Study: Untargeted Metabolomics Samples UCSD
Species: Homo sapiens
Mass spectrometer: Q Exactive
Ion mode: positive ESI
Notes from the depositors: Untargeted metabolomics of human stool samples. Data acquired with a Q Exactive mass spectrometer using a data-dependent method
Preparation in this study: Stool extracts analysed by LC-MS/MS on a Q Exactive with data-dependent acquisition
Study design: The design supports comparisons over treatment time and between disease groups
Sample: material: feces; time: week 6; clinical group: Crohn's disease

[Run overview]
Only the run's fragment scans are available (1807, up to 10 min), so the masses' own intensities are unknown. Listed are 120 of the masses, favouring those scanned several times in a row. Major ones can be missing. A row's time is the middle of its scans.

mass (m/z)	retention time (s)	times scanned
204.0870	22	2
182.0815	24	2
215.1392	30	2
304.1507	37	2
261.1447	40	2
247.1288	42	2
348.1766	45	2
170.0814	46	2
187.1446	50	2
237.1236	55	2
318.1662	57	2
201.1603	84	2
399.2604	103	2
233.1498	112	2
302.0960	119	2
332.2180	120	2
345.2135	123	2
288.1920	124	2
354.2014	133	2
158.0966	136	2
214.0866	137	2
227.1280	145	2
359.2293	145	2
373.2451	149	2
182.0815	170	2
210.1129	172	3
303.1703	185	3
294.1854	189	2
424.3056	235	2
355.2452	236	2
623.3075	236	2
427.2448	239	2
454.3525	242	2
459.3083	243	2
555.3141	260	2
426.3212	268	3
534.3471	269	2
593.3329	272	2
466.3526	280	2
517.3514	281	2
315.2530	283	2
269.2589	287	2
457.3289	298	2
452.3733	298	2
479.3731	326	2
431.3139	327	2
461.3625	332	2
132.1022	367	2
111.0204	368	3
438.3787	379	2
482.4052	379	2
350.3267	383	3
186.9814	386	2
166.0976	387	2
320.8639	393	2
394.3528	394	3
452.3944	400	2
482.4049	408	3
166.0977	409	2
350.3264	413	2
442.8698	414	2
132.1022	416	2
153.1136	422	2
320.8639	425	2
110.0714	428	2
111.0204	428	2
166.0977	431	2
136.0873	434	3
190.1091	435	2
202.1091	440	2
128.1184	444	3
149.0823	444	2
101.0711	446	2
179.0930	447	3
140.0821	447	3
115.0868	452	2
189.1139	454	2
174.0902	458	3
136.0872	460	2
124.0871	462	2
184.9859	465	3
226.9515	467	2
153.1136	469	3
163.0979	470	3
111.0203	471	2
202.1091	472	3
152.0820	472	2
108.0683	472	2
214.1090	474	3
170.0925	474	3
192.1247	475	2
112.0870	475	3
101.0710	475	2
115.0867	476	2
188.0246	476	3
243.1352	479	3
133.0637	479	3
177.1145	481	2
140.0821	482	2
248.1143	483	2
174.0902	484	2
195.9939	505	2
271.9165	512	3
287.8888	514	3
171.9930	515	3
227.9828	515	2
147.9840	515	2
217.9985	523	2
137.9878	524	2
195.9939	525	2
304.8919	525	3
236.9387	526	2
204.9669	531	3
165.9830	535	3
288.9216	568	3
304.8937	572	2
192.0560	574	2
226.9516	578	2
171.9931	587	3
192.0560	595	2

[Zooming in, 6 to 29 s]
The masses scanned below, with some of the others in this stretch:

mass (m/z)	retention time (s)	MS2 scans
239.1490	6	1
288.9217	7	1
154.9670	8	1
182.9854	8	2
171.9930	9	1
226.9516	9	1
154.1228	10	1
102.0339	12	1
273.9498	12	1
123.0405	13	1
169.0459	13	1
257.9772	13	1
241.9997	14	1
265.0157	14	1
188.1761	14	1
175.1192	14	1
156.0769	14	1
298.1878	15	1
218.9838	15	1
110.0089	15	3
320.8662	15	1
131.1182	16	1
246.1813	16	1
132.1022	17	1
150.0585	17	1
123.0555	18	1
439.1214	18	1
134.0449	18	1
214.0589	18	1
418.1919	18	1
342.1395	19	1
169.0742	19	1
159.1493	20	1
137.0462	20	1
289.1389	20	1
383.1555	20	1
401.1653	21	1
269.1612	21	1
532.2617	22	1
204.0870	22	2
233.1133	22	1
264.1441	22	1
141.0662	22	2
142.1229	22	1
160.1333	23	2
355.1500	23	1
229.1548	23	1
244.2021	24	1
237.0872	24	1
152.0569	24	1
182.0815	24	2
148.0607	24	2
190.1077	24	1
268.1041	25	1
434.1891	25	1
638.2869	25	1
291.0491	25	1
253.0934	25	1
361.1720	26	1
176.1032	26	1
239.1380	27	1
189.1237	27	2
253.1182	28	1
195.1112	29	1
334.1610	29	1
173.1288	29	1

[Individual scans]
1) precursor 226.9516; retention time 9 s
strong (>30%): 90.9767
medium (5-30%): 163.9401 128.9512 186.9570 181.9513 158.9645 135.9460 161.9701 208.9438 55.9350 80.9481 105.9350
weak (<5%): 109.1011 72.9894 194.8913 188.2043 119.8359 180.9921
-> Reads as salt cluster ion. (p = 0.80)

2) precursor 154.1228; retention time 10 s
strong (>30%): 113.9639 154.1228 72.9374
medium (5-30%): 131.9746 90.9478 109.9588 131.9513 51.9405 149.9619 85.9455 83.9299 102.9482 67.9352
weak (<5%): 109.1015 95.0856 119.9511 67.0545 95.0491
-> Ion formula probably C9H16NO+. A better scan would help confirm this. Some main peaks are unassigned, so the spectrum may be mixed.

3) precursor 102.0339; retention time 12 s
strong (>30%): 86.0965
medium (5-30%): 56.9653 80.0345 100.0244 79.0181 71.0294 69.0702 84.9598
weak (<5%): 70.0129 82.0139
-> No formula scored well. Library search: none.

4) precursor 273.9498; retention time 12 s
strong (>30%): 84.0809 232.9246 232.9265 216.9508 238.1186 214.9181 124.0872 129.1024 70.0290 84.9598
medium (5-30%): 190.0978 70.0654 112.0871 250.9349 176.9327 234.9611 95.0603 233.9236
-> Reads as inorganic or metal-containing ion. A better scan would help confirm this. (p = 0.78)

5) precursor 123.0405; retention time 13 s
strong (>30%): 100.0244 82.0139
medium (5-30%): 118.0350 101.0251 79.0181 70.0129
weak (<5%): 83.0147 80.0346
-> Likely magnesium adduct ion: MgC4H7N2O+. (p = 0.60)

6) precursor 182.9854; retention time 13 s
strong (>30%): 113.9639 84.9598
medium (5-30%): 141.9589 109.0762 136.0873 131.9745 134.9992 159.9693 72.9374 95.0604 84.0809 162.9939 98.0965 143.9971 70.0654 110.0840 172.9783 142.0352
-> Reads as inorganic or metal-containing ion. A better scan would help confirm this. (p = 0.78)

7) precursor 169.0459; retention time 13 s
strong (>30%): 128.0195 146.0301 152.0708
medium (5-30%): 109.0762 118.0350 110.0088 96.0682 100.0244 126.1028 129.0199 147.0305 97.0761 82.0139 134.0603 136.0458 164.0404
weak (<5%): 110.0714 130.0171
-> Likely magnesium adduct ion: MgC5H9N2O3+. A better scan would help confirm this. (p = 0.91)

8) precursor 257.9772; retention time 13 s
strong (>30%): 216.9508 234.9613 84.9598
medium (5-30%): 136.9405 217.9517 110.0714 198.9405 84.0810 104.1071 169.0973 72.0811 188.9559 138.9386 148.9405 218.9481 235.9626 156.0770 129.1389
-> Reads as inorganic or metal-containing ion. (p = 0.80)

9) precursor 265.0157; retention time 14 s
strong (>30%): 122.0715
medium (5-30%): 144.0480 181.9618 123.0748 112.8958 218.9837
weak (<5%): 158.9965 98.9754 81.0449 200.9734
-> Reads as inorganic or metal-containing ion. A better scan would help confirm this. (p = 0.78)

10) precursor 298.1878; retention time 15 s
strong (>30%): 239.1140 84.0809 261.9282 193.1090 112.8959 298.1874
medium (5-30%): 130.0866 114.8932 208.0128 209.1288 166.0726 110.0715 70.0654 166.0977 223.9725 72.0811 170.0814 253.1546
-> Ion formula probably C13H24N5O3+. (p = 0.55).
Peak formulas, by exact mass: 70.0654 = C4H8N+; 72.0811 = C4H10N+; 84.0809 = C5H10N+; 110.0715 = C5H8N3+; 130.0866 = C6H12NO2+; 166.0726 = C6H8N5O+; 166.0977 = C8H12N3O+; 170.0814 = C8H12NO3+; 193.1090 = C9H13N4O+; 209.1288 = C11H17N2O2+ (loss of C2H7N3O); 239.1140 = C10H15N4O3+ (loss of C3H9N); 298.1874 = precursor

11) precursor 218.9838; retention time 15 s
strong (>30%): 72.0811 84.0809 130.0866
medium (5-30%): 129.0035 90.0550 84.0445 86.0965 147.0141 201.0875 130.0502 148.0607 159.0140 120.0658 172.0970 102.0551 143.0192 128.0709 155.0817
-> No formula scored well. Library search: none.

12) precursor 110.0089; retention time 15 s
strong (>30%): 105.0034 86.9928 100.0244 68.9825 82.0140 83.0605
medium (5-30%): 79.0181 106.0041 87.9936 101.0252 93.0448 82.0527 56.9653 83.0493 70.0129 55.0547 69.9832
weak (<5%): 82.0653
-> Likely magnesium adduct ion: MgC3H4NO2+. (p = 0.96)

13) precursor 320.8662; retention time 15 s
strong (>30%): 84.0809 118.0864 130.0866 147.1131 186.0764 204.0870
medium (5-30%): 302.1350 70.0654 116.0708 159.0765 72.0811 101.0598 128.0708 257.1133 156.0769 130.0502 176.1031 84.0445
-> Low-mass fragments fit 118.0864 C5H12NO2+, 116.0708 C5H10NO2+, 101.0598 C5H9O2+, 84.0809 C5H10N+, 84.0445 C4H6NO+, 72.0811 C4H10N+, 70.0654 C4H8N+. Possible markers: 84.0809 (lysine or pipecolate immonium), 70.0654 (proline immonium). No formula scored well. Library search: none.

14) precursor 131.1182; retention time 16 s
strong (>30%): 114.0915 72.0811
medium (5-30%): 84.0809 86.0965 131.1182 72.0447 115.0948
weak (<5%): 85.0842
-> Neutral formula C6H14N2O ([M+H]+); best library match N-acetylputrescine, SMILES CC(=O)NCCCCN. (Organic acids and derivatives > Carboximidic acids and derivatives).
Peak formulas, by exact mass: 72.0447 = C3H6NO+ (loss of C3H9N); 72.0811 = C4H10N+ (piece *CCCCN); 84.0809 = C5H10N+ (loss of CH5NO); 86.0965 = C5H12N+ (loss of CH3NO); 114.0915 = C6H12NO+ (loss of NH3); 131.1182 = precursor

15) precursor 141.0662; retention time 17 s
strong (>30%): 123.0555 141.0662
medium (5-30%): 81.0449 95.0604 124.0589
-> Tentatively imidazole propionate, O=C(O)CCc1c[nH]cn1 (C6H8N2O2, [M+H]+). (p = 0.53). Class: Azoles.
Peak formulas, by exact mass: 81.0449 = C4H5N2+ (loss of C2H4O2); 95.0604 = C5H7N2+ (loss of CH2O2); 123.0555 = C6H7N2O+ (loss of H2O); 141.0662 = precursor
Possible structures for C6H8N2O2 [M+H]+ (probability): 53% imidazole propionate, O=C(O)CCc1c[nH]cn1; 5% 2-(1,2-dihydropyrazin-2-yl)acetic acid, O=C(O)CC1C=NC=CN1; 42% other

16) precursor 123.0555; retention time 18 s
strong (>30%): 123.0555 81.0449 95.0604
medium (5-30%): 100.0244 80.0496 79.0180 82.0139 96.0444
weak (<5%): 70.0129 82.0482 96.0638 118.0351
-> Comes out with scan 15, and together they fit one molecule, C6H8N2O2, as [M+H]+ there and [M+H-H2O]+ here. That would make the ion C6H7N2O+.
Peak formulas, by exact mass: 79.0180 = C5H3O+ (loss of CH4N2); 80.0496 = C5H6N+ (loss of HNCO); 81.0449 = C4H5N2+ (loss of C2H2O); 95.0604 = C5H7N2+ (loss of CO); 96.0444 = C5H6NO+ (loss of HCN); 123.0555 = precursor
Possible structures (probability): 40% 2-Acetylpyrazine, CC(=O)c1cnccn1 as [M+H]+; 7% imidazole propionate, O=C(O)CCc1c[nH]cn1 as [M+H-H2O]+; 53% other

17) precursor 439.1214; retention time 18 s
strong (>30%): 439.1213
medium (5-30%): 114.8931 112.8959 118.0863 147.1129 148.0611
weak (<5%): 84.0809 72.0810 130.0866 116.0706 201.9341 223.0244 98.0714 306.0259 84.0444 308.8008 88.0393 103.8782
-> Low-mass fragments fit 148.0611 C5H10NO4+, 147.1129 C6H15N2O2+, 130.0866 C6H12NO2+, 118.0863 C5H12NO2+, 116.0706 C5H10NO2+, 98.0714 C4H8N3+, 88.0393 C3H6NO2+, 84.0809 C5H10N+, 84.0444 C4H6NO+, 72.0810 C4H10N+. Possible markers: 84.0809 (lysine or pipecolate immonium), 84.0444 (glutamate or glutamine fragment). No formula scored well. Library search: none.

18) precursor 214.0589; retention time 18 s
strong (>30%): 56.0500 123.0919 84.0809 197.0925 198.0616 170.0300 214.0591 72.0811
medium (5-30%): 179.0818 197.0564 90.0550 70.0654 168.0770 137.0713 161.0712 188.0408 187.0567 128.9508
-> Ion formula probably C6H13KN3O3+. A better scan would help confirm this.

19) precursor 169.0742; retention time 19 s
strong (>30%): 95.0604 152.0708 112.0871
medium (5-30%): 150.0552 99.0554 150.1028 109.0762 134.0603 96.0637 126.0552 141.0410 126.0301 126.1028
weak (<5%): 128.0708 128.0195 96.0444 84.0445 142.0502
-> Elutes with scan 14, and the two masses fit one molecule, C6H14N2O, as [M+H]+ there and [M+K]+ here. Going by this scan only: Low-mass fragments fit 152.0708 C8H10NO2+, 126.0552 C6H8NO2+, 95.0604 C5H7N2+. No formula scored well. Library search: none.

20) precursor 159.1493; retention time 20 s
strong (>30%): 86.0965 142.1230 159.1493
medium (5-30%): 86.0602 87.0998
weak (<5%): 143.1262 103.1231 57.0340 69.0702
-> C8H18N2O, seen as [M+H]+. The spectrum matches C3:0 Cadaverine, CCC(=O)NCCCCCN (MSI level 2).
Peak formulas, by exact mass: 57.0340 = C3H5O+; 69.0702 = C5H9+ (loss of C3H10N2O); 86.0602 = C4H8NO+ (piece *CNC(=O)CC); 86.0965 = C5H12N+ (piece *CCCCCN); 103.1231 = C5H15N2+ (piece *NCCCCCN); 142.1230 = C8H16NO+ (loss of NH3); 159.1493 = precursor

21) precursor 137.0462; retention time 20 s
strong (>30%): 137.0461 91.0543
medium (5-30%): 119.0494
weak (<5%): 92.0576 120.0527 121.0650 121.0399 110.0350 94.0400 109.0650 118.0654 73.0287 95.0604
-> The ion is C5H5N4O+.

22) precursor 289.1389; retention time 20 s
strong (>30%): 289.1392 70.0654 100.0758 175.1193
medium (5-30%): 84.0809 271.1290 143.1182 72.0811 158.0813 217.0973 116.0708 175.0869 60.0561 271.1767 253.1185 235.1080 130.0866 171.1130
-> C12H21N2O6+; most likely C12H20N2O6 as [M+H]+. No structure assigned. (p = 0.72). Class: Diazines.
Peak formulas, by exact mass: 70.0654 = C4H8N+; 72.0811 = C4H10N+; 84.0809 = C5H10N+; 100.0758 = C5H10NO+; 116.0708 = C5H10NO2+; 130.0866 = C6H12NO2+; 143.1182 = C7H15N2O+; 158.0813 = C7H12NO3+; 171.1130 = C8H15N2O2+; 175.0869 = C10H11N2O+; 217.0973 = C12H13N2O2+; 235.1080 = C12H15N2O3+ (loss of 3 H2O); 253.1185 = C12H17N2O4+ (loss of 2 H2O); 271.1290 = C12H19N2O5+ (loss of H2O); 289.1392 = precursor
Possible structures for C12H20N2O6 [M+H]+ (probability): 10% 4-[6-(2,3,4-trihydroxybutyl)pyrazin-2-yl]butane-1,2,3-triol, OCC(O)C(O)Cc1cncc(CC(O)C(O)CO)n1; 5% 4-[5-(2,3,4-trihydroxybutyl)pyrazin-2-yl]butane-1,2,3-triol, OCC(O)C(O)Cc1cnc(CC(O)C(O)CO)cn1 (in silico); 5% 1-[5-(3,4-dihydroxybutyl)pyrazin-2-yl]butane-1,2,3,4-tetrol, OCC(O)CCc1cnc(C(O)C(O)C(O)CO)cn1; 4% OCC(O)CC(O)c1cnc(CC(O)C(O)CO)cn1; 76% other

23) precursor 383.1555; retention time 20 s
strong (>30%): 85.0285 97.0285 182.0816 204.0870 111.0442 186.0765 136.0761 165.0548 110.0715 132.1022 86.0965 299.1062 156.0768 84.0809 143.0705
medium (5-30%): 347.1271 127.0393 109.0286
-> Low-mass fragments fit 156.0768 C6H10N3O2+, 143.0705 C7H11O3+, 136.0761 C8H10NO+, 132.1022 C6H14NO2+, 127.0393 C6H7O3+, 111.0442 C6H7O2+, 110.0715 C5H8N3+, 109.0286 C6H5O2+, 97.0285 C5H5O2+, 86.0965 C5H12N+, 85.0285 C4H5O2+, 84.0809 C5H10N+. Possible markers: 136.0761 (tyrosine immonium), 110.0715 (histidine immonium), 86.0965 (leucine or isoleucine immonium). No formula scored well. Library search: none.

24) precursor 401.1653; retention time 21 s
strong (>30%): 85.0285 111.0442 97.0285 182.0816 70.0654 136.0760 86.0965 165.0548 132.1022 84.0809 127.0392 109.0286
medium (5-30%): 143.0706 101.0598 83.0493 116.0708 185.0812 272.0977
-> Low-mass fragments fit 143.0706 C7H11O3+, 136.0760 C8H10NO+, 132.1022 C6H14NO2+, 127.0392 C6H7O3+, 116.0708 C5H10NO2+, 111.0442 C6H7O2+, 109.0286 C6H5O2+, 101.0598 C5H9O2+, 97.0285 C5H5O2+, 86.0965 C5H12N+, 85.0285 C4H5O2+, 84.0809 C5H10N+, 83.0493 C5H7O+, 70.0654 C4H8N+. Possible markers: 136.0760 (tyrosine immonium), 86.0965 (leucine or isoleucine immonium), 84.0809 (lysine or pipecolate immonium). No formula scored well. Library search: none.

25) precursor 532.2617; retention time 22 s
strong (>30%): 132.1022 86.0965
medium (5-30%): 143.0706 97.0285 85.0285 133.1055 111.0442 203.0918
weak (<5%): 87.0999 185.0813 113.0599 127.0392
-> Low-mass fragments fit 143.0706 C7H11O3+, 132.1022 C6H14NO2+, 111.0442 C6H7O2+, 97.0285 C5H5O2+, 86.0965 C5H12N+, 85.0285 C4H5O2+. Possible markers: 86.0965 (leucine or isoleucine immonium). Tentative formulas, best first: C21H42NO14+, score 0.18. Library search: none.

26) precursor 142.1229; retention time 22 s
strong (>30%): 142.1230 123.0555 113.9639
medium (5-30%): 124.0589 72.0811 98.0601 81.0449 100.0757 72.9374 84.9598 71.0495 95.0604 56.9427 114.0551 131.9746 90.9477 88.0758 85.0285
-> Comes out with scan 20, and together they fit one molecule, C8H18N2O, as [M+H]+ there and [M+H-NH3]+ here. The ion is then C8H16NO+.

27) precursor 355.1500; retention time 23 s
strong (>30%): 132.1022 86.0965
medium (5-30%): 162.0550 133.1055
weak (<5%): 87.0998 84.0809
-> Ion formula probably C16H23N2O7+. (p = 0.52).
Peak formulas, by exact mass: 84.0809 = C5H10N+; 86.0965 = C5H12N+; 132.1022 = C6H14NO2+; 162.0550 = C9H8NO2+

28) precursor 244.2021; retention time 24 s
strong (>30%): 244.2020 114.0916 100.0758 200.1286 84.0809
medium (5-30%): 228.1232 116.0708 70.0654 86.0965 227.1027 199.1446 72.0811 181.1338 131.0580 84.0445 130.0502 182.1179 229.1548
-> The ion is C12H26N3O2+. (p = 0.98). Class: Carboxylic acids and derivatives. A better scan would help confirm this.
Peak formulas, by exact mass: 70.0654 = C4H8N+; 72.0811 = C4H10N+; 84.0445 = C4H6NO+; 84.0809 = C5H10N+; 86.0965 = C5H12N+; 100.0758 = C5H10NO+; 114.0916 = C6H12NO+; 116.0708 = C5H10NO2+; 181.1338 = C10H17N2O+; 199.1446 = C10H19N2O2+ (loss of C2H7N); 244.2020 = precursor

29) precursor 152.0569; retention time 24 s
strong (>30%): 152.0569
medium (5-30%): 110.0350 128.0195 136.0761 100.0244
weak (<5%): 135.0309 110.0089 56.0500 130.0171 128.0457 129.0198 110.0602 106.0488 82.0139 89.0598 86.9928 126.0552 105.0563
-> The ion is C5H6N5O+.

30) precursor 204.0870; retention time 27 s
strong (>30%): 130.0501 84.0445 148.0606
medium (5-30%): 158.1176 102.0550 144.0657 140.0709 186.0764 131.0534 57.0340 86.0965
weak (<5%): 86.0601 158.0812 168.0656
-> [M+H]+ of C8H13NO5; a weak lead is 2-(propanoylamino)pentanedioic acid, CCC(=O)NC(CCC(=O)O)C(=O)O or something close to it. (p = 0.59). Class: Carboxylic acids and derivatives.
Peak formulas, by exact mass: 57.0340 = C3H5O+; 84.0445 = C4H6NO+; 86.0601 = C4H8NO+; 86.0965 = C5H12N+; 102.0550 = C4H8NO2+; 130.0501 = C5H8NO3+ (loss of C3H6O2); 140.0709 = C7H10NO2+ (loss of CH2O2 + H2O); 144.0657 = C6H10NO3+ (loss of C2H4O2); 148.0606 = C5H10NO4+ (loss of C3H4O); 186.0764 = C8H12NO4+ (loss of H2O)
Possible structures for C8H13NO5 [M+H]+ (probability): 42% 2-(propanoylamino)pentanedioic acid, CCC(=O)NC(CCC(=O)O)C(=O)O; 58% other

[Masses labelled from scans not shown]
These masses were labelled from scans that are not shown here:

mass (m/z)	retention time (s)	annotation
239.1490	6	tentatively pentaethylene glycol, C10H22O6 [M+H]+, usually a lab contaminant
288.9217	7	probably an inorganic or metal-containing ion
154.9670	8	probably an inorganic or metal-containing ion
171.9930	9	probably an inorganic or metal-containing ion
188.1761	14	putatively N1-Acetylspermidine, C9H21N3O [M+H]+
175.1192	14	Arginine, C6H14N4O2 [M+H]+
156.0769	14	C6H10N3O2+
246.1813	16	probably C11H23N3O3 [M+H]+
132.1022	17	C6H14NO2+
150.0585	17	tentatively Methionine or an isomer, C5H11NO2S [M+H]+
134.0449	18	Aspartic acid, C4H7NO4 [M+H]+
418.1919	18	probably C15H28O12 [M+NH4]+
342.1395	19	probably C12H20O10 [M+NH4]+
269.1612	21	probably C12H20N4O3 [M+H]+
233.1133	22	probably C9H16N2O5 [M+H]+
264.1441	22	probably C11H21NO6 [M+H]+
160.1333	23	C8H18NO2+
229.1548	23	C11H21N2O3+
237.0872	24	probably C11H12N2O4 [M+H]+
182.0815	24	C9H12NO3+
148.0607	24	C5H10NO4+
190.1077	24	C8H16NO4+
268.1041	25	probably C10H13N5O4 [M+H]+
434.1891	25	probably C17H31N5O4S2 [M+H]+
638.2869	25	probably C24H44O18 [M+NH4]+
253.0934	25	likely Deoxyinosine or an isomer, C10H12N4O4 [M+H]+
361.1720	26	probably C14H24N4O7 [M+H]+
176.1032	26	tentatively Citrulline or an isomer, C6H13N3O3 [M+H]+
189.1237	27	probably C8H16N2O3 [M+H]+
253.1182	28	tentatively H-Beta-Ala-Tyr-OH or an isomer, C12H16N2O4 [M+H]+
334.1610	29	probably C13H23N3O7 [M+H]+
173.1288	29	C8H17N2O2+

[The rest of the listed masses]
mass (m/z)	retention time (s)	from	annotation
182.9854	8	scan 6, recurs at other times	probably an inorganic or metal-containing ion (perhaps background, or a peak's tail)
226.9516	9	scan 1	probably a salt cluster ion
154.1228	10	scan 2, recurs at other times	tentatively C9H16NO+ (the spectrum may be mixed) (perhaps background, or a peak's tail)
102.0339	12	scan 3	unlabelled
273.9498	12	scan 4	probably an inorganic or metal-containing ion
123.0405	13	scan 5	probably a magnesium adduct ion
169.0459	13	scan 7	probably a magnesium adduct ion
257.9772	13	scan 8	probably an inorganic or metal-containing ion
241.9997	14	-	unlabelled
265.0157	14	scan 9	probably an inorganic or metal-containing ion
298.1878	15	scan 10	tentatively C13H24N5O3+
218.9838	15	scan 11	unlabelled
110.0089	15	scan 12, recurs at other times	probably a magnesium adduct ion (perhaps background, or a peak's tail)
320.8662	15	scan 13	unlabelled
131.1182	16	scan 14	putatively N-acetylputrescine, C6H14N2O [M+H]+
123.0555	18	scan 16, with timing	probably [M+H-H2O]+ of the molecule that gives 141.0662 (tentatively imidazole propionate)
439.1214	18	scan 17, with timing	probably [M+K]+ of the molecule that gives 418.1919 (C15H28O12)
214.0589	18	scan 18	tentatively C6H13KN3O3+
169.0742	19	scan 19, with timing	probably [M+K]+ of the molecule that gives 131.1182 (putatively N-acetylputrescine)
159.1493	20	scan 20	putatively C3:0 Cadaverine, C8H18N2O [M+H]+
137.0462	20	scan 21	probably C5H5N4O+
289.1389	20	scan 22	probably C12H20N2O6 [M+H]+
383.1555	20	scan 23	unlabelled
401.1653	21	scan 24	unlabelled
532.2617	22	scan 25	unlabelled
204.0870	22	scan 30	tentatively 2-(propanoylamino)pentanedioic acid or an isomer, C8H13NO5 [M+H]+
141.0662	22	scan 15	tentatively imidazole propionate, C6H8N2O2 [M+H]+
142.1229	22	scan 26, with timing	probably [M+H-NH3]+ of the molecule that gives 159.1493 (putatively C3:0 Cadaverine)
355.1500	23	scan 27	tentatively C16H23N2O7+
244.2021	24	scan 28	probably C12H26N3O2+
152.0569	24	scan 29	probably C5H6N5O+
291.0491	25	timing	probably [M+K]+ of the molecule that gives 253.0934 (likely Deoxyinosine or an isomer)
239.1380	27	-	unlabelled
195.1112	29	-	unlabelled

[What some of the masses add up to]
- At 16 s, 2 masses probably come from one molecule, putatively N-acetylputrescine (C6H14N2O): 131.1182 [M+H]+ and 169.0742 [M+K]+.
- At 18 s, 2 masses probably come from one molecule, C15H28O12: 418.1919 [M+NH4]+ and 439.1214 [M+K]+.
- At 20 s, 2 masses probably come from one molecule, putatively C3:0 Cadaverine (C8H18N2O): 159.1493 [M+H]+ and 142.1229 [M+H-NH3]+.
- At 22 s, 2 masses probably come from one molecule, tentatively imidazole propionate (C6H8N2O2): 141.0662 [M+H]+ and 123.0555 [M+H-H2O]+.
- At 25 s, 2 masses probably come from one molecule, likely Deoxyinosine or an isomer (C10H12N4O4): 253.0934 [M+H]+ and 291.0491 [M+K]+.